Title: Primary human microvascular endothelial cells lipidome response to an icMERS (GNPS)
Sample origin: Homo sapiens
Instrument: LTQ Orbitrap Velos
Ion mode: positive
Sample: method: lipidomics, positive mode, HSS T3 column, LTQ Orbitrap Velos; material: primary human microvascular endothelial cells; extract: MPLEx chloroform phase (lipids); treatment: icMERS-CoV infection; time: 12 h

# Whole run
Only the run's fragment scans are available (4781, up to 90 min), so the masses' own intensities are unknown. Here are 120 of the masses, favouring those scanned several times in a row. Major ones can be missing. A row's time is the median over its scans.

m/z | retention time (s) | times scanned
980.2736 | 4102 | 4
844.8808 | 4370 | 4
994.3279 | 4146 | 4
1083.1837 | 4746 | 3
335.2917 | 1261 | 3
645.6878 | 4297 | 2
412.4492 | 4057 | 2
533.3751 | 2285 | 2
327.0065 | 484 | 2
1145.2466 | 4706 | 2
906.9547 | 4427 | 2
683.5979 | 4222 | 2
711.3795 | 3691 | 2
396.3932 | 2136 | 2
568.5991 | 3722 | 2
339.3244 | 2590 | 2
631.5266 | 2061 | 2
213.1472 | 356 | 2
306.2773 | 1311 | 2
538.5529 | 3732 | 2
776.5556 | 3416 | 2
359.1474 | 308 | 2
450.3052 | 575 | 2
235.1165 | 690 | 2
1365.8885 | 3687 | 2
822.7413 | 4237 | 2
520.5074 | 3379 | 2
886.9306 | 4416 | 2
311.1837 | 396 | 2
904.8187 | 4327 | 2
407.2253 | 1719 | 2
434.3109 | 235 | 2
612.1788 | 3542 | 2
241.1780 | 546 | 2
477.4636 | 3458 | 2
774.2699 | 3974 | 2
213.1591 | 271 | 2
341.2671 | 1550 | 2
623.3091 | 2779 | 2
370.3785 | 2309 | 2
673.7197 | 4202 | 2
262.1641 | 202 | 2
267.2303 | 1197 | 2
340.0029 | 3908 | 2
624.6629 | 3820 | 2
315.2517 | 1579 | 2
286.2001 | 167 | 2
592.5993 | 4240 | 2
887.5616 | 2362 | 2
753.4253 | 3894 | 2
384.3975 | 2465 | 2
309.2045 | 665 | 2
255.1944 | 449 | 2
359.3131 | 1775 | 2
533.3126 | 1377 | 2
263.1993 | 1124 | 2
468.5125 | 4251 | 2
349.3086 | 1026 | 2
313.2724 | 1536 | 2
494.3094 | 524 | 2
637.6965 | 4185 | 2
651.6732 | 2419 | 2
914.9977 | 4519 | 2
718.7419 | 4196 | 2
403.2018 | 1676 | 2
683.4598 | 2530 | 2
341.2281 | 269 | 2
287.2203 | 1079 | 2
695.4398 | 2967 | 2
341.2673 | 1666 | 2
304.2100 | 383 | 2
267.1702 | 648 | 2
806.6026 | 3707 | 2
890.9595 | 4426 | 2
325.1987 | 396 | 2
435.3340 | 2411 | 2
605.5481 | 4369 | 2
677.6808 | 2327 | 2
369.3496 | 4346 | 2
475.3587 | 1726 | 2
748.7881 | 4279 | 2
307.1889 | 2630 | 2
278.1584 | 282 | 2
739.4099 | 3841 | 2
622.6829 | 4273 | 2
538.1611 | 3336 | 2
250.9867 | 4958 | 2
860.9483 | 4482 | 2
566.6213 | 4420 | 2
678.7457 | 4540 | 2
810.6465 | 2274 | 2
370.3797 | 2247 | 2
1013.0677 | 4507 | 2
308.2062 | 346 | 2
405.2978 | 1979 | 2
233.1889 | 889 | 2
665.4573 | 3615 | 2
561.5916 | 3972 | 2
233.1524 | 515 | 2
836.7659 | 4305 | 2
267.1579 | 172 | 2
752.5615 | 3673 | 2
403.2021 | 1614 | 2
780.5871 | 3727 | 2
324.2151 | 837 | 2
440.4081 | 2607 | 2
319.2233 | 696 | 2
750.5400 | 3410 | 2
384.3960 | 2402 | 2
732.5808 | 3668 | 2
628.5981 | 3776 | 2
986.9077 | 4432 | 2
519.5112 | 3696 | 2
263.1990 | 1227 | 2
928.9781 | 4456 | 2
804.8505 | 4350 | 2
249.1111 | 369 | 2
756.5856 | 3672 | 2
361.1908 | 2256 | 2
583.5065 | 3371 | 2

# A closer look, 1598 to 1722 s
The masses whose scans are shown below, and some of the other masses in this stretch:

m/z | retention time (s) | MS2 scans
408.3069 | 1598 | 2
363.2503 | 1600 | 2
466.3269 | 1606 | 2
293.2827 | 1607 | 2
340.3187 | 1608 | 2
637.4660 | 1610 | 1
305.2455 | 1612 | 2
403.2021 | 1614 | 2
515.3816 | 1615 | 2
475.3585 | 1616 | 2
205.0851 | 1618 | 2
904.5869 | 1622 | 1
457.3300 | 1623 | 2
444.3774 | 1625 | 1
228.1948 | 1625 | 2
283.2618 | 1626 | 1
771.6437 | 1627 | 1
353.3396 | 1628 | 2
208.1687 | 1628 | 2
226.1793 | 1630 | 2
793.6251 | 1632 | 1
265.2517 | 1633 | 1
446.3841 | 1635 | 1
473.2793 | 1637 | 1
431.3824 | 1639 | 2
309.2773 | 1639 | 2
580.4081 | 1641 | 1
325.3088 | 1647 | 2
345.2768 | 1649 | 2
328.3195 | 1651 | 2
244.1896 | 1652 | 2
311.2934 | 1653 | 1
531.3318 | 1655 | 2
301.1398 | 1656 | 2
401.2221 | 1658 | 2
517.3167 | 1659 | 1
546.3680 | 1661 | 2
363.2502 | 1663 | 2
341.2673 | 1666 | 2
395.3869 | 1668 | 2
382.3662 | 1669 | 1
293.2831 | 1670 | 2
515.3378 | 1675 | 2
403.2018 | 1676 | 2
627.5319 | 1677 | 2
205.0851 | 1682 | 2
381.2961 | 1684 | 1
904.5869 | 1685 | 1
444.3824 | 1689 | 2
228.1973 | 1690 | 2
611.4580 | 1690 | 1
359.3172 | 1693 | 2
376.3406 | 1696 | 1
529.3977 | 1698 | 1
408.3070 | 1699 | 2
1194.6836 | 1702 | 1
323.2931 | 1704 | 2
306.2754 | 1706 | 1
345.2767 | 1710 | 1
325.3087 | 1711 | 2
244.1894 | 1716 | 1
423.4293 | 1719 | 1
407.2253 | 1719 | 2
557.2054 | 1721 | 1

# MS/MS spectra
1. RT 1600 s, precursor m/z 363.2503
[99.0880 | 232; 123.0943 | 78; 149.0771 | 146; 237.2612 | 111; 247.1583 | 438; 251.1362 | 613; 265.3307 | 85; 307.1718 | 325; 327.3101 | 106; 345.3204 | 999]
Best ion formula, uncertain: C20H36NaO4+. This scan alone may not settle the call.

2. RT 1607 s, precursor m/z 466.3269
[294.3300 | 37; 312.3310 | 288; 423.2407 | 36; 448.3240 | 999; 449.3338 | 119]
Ion formula C23H49NO6P+; adduct and structure open. This scan alone may not settle the call. Much of the strong signal is not assigned to this ion.

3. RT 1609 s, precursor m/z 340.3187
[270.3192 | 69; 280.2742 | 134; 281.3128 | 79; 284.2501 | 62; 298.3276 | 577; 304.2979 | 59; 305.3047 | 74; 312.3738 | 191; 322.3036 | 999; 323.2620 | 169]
Best ion formula, uncertain: C21H42NO2+.

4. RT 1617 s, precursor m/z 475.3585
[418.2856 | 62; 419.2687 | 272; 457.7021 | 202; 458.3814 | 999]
Best ion formula, uncertain: C29H48NO4+. The selected precursor is its M+1 isotope peak.

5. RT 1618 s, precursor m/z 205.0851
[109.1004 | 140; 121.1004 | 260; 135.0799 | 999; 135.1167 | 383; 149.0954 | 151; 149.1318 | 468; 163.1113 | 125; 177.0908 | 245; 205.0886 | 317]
Losses from the precursor: CO to 177.0908. Fragment formulas: 177.0908 C11H13O2+, 149.0954 C10H13O+, 135.0799 C9H11O+, 121.1004 C9H13+. Best ion formula, uncertain: C12H13O3+.

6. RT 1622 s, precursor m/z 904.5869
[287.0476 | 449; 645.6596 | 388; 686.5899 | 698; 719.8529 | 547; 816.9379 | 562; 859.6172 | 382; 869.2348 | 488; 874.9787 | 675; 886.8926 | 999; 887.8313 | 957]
Best ion formula, uncertain: C47H87NO13P+. Much of the strong signal is not assigned to this ion.

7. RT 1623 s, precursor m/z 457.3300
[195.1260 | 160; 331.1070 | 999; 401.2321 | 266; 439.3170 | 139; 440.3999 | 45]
Best ion formula, uncertain: C29H45O4+. This scan alone may not settle the call. Much of the strong signal is not assigned to this ion.

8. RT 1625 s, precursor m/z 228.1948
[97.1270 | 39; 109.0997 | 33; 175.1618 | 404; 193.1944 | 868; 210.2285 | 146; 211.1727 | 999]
Best ion formula, uncertain: C13H26NO2+. Much of the strong signal is not assigned to this ion.

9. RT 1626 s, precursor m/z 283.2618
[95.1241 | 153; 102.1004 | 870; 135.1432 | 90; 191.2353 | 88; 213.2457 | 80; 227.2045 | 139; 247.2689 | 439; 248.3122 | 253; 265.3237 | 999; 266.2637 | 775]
Best ion formula, uncertain: C18H35O2+.

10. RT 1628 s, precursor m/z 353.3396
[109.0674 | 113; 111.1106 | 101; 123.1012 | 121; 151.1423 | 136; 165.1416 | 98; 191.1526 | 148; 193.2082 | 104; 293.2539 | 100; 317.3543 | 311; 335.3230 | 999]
Ion formula C23H45O2+; adduct and structure open. This scan alone may not settle the call. Much of the strong signal is not assigned to this ion.

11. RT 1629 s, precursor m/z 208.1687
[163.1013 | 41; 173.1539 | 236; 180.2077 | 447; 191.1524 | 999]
Best ion formula, uncertain: C13H22NO+. This ion alone may not settle the call. Much of the strong signal is not assigned to this ion.

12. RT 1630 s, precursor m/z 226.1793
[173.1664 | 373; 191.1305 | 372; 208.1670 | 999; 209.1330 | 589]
Ion formula C13H24NO2+; adduct and structure open. This scan alone may not settle the call.

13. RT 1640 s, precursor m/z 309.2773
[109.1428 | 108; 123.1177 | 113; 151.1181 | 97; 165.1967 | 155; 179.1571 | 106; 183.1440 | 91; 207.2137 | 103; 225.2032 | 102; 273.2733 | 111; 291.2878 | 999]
Best ion formula, uncertain: C20H37O2+. Much of the strong signal is not assigned to this ion.

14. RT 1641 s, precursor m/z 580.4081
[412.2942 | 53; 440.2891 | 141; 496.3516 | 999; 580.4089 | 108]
Assigned ions: 496.3516 C30H46N3O3+, 440.2891 C26H38N3O3+, 412.2942 C25H38N3O2+. Best ion formula, uncertain: C35H54N3O4+.

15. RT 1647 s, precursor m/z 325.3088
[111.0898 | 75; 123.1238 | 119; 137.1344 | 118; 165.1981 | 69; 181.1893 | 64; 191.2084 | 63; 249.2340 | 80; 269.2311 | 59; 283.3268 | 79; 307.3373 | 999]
Ion formula C21H41O2+; adduct and structure open. This scan alone may not settle the call. Much of the strong signal is not assigned to this ion.

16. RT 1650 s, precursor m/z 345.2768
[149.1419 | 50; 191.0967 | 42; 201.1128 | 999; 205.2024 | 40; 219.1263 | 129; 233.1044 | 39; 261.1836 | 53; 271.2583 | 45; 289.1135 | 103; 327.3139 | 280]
Ion formula C23H37O2+; adduct and structure open. This scan alone may not settle the call.

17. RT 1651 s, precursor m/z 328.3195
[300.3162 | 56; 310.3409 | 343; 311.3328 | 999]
Ion formula C20H42NO2+; adduct and structure open. Much of the strong signal is not assigned to this ion.

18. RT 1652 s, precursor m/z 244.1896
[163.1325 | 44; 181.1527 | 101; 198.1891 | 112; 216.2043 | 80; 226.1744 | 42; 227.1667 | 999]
Ion formula C13H26NO3+; adduct and structure open. This ion alone may not settle the call.

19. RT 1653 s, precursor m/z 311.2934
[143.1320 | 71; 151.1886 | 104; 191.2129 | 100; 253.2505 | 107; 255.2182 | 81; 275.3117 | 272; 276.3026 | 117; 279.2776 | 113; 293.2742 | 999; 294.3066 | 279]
Best ion formula, uncertain: C20H39O2+. Much of the strong signal is not assigned to this ion.

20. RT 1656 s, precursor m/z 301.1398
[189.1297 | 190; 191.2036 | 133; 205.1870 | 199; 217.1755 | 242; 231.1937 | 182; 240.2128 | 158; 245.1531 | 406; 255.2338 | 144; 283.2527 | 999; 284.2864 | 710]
Best ion formula, uncertain: C16H22NaO4+. This scan alone may not settle the call.

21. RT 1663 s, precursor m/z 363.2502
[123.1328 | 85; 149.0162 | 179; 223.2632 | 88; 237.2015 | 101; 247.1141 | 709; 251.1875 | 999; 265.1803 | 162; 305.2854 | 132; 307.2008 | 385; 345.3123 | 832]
Ion formula C20H36NaO4+; adduct and structure open. This scan alone may not settle the call.

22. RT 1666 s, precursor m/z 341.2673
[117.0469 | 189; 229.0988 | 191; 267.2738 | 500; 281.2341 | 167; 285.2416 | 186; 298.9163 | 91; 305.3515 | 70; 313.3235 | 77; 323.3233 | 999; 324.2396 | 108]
Best ion formula, uncertain: C20H37O4+. This scan alone may not settle the call.

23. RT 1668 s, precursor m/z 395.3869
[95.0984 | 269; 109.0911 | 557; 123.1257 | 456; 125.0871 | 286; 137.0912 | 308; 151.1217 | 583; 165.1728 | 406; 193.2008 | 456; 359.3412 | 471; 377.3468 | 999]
Ion formula C26H51O2+; adduct and structure open. This scan alone may not settle the call. Much of the strong signal is not assigned to this ion.

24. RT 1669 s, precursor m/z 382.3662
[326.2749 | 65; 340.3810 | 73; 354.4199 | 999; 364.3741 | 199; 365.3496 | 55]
Best ion formula, uncertain: C24H48NO2+. This scan alone may not settle the call.

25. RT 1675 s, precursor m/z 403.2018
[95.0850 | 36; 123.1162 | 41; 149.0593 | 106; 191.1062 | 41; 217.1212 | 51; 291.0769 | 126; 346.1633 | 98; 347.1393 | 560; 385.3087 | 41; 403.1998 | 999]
Losses from the precursor: C4H8 to 347.1393. Peaks explained: 347.1393 C19H24O4P+, 291.0769 C15H16O4P+, 123.1162 C9H15+, 95.0850 C7H11+. Best ion formula, uncertain: C23H32O4P+.
Structure candidates for C23H31O4P [M+H]+, most likely first:
- Cc1cc2c(c(C(C)(C)C)c1)OP(=O)(O)Oc1c(cc(C)cc1C(C)(C)C)C2, p=0.46
- other, p=0.54

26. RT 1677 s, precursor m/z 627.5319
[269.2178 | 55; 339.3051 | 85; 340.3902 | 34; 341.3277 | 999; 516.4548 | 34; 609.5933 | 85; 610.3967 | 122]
Ion formula C41H71O4+; adduct and structure open. This scan alone may not settle the call. Much of the strong signal is not assigned to this ion.

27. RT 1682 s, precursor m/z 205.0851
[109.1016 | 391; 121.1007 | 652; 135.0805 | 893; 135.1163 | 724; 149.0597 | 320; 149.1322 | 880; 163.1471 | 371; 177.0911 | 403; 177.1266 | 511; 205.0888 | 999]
Losses from the precursor: CO to 177.0911. Ion formula C12H13O3+; adduct and structure open. This scan alone may not settle the call.

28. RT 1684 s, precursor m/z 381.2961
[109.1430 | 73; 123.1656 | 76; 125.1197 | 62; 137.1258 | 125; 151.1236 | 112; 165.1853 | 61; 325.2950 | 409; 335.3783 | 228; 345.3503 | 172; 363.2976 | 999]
Best ion formula, uncertain: C21H42NaO4+. This scan alone may not settle the call.

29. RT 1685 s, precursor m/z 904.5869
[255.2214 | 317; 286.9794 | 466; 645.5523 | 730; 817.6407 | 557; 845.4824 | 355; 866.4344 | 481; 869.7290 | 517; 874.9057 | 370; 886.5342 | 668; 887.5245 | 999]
Best ion formula, uncertain: C47H87NO13P+.

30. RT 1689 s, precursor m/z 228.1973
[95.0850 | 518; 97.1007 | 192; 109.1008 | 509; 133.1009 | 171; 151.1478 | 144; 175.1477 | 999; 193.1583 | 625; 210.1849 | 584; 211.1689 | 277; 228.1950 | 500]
Low-mass fragments fit 151.1478 C11H19+, 109.1008 C8H13+, 97.1007 C7H13+, 95.0850 C7H11+. No confident formula. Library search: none.

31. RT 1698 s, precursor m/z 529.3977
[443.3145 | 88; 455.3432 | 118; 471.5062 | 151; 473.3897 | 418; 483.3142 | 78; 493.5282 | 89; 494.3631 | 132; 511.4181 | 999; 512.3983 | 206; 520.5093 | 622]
Losses from the precursor: H2O + NH3 to 494.3631. Best ion formula, uncertain: C32H53N2O4+. This scan alone may not settle the call.

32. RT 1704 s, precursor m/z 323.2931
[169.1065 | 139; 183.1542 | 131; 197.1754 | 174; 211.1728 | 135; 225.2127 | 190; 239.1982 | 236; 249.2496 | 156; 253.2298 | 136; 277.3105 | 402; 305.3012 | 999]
Ion formula C21H39O2+; adduct and structure open. This scan alone may not settle the call. Much of the strong signal is not assigned to this ion.

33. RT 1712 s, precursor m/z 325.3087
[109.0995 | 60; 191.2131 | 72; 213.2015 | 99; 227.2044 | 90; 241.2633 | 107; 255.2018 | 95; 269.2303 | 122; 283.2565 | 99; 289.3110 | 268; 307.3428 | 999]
Ion formula C21H41O2+; adduct and structure open. This scan alone may not settle the call. Much of the strong signal is not assigned to this ion.

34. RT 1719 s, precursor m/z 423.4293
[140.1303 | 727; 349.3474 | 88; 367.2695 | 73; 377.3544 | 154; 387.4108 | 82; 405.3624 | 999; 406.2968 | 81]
Ion formula C27H55N2O+; adduct and structure open. This scan alone may not settle the call.

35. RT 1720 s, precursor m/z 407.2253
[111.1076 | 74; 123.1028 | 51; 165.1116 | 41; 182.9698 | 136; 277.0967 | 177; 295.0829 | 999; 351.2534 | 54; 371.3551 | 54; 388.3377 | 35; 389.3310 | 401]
Best ion formula, uncertain: C20H39O4S2+. This scan alone may not settle the call. Much of the strong signal is not assigned to this ion.

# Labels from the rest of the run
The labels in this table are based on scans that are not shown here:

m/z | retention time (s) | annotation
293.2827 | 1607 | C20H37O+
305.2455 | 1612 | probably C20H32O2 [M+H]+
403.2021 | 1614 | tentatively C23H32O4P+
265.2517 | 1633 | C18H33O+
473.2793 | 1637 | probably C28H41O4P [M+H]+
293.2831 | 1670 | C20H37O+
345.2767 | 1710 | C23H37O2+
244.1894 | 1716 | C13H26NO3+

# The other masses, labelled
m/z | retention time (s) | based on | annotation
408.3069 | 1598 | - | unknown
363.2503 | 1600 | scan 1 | tentatively C20H36NaO4+
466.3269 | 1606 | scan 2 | probably C23H49NO6P+ (the spectrum may be mixed)
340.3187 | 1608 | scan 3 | tentatively C21H42NO2+
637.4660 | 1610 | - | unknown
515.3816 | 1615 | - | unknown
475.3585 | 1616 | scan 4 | perhaps an isotope peak of C29H48NO4+
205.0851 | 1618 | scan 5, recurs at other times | tentatively C12H13O3+ (perhaps background, or a peak's tail)
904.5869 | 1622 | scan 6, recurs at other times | tentatively C47H87NO13P+ (the spectrum may be mixed) (perhaps background, or a peak's tail)
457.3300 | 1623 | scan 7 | tentatively C29H45O4+ (the spectrum may be mixed)
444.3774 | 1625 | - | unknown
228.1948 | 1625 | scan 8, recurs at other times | tentatively C13H26NO2+ (the spectrum may be mixed) (perhaps background, or a peak's tail)
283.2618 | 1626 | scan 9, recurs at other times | tentatively C18H35O2+ (perhaps background, or a peak's tail)
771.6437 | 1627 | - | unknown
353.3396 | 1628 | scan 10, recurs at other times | probably C23H45O2+ (the spectrum may be mixed) (perhaps background, or a peak's tail)
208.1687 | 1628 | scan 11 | tentatively C13H22NO+ (the spectrum may be mixed)
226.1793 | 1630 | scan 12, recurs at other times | probably C13H24NO2+ (perhaps background, or a peak's tail)
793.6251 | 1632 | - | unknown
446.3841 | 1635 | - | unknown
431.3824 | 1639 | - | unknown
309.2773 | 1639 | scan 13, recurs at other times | tentatively C20H37O2+ (the spectrum may be mixed) (perhaps background, or a peak's tail)
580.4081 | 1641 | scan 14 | tentatively C35H54N3O4+
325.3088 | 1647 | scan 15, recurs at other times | probably C21H41O2+ (the spectrum may be mixed) (perhaps background, or a peak's tail)
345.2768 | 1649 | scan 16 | probably C23H37O2+
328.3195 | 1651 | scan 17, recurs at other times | probably C20H42NO2+ (the spectrum may be mixed) (perhaps background, or a peak's tail)
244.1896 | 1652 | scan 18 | probably C13H26NO3+
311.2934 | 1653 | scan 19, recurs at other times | tentatively C20H39O2+ (the spectrum may be mixed) (perhaps background, or a peak's tail)
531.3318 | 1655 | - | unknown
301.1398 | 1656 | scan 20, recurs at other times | tentatively C16H22NaO4+ (perhaps background, or a peak's tail)
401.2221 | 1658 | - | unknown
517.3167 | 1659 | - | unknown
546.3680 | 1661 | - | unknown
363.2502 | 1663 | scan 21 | probably C20H36NaO4+
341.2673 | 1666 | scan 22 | tentatively C20H37O4+
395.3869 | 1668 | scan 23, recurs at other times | probably C26H51O2+ (the spectrum may be mixed) (perhaps background, or a peak's tail)
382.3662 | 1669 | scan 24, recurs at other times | tentatively C24H48NO2+ (perhaps background, or a peak's tail)
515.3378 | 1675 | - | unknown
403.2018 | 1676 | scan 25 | tentatively C23H32O4P+
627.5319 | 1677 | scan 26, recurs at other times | probably C41H71O4+ (the spectrum may be mixed) (perhaps background, or a peak's tail)
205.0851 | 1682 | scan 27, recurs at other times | probably C12H13O3+ (perhaps background, or a peak's tail)
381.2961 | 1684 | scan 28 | tentatively C21H42NaO4+
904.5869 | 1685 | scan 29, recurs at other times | tentatively C47H87NO13P+ (perhaps background, or a peak's tail)
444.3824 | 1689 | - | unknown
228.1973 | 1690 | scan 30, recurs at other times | unknown (perhaps background, or a peak's tail)
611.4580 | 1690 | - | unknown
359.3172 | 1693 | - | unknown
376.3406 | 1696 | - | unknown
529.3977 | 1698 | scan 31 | tentatively C32H53N2O4+
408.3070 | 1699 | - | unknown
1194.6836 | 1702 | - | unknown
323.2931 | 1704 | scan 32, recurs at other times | probably C21H39O2+ (the spectrum may be mixed) (perhaps background, or a peak's tail)
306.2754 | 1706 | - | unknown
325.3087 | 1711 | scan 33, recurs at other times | probably C21H41O2+ (the spectrum may be mixed) (perhaps background, or a peak's tail)
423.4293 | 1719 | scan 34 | probably C27H55N2O+
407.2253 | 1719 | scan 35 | tentatively C20H39O4S2+ (the spectrum may be mixed)
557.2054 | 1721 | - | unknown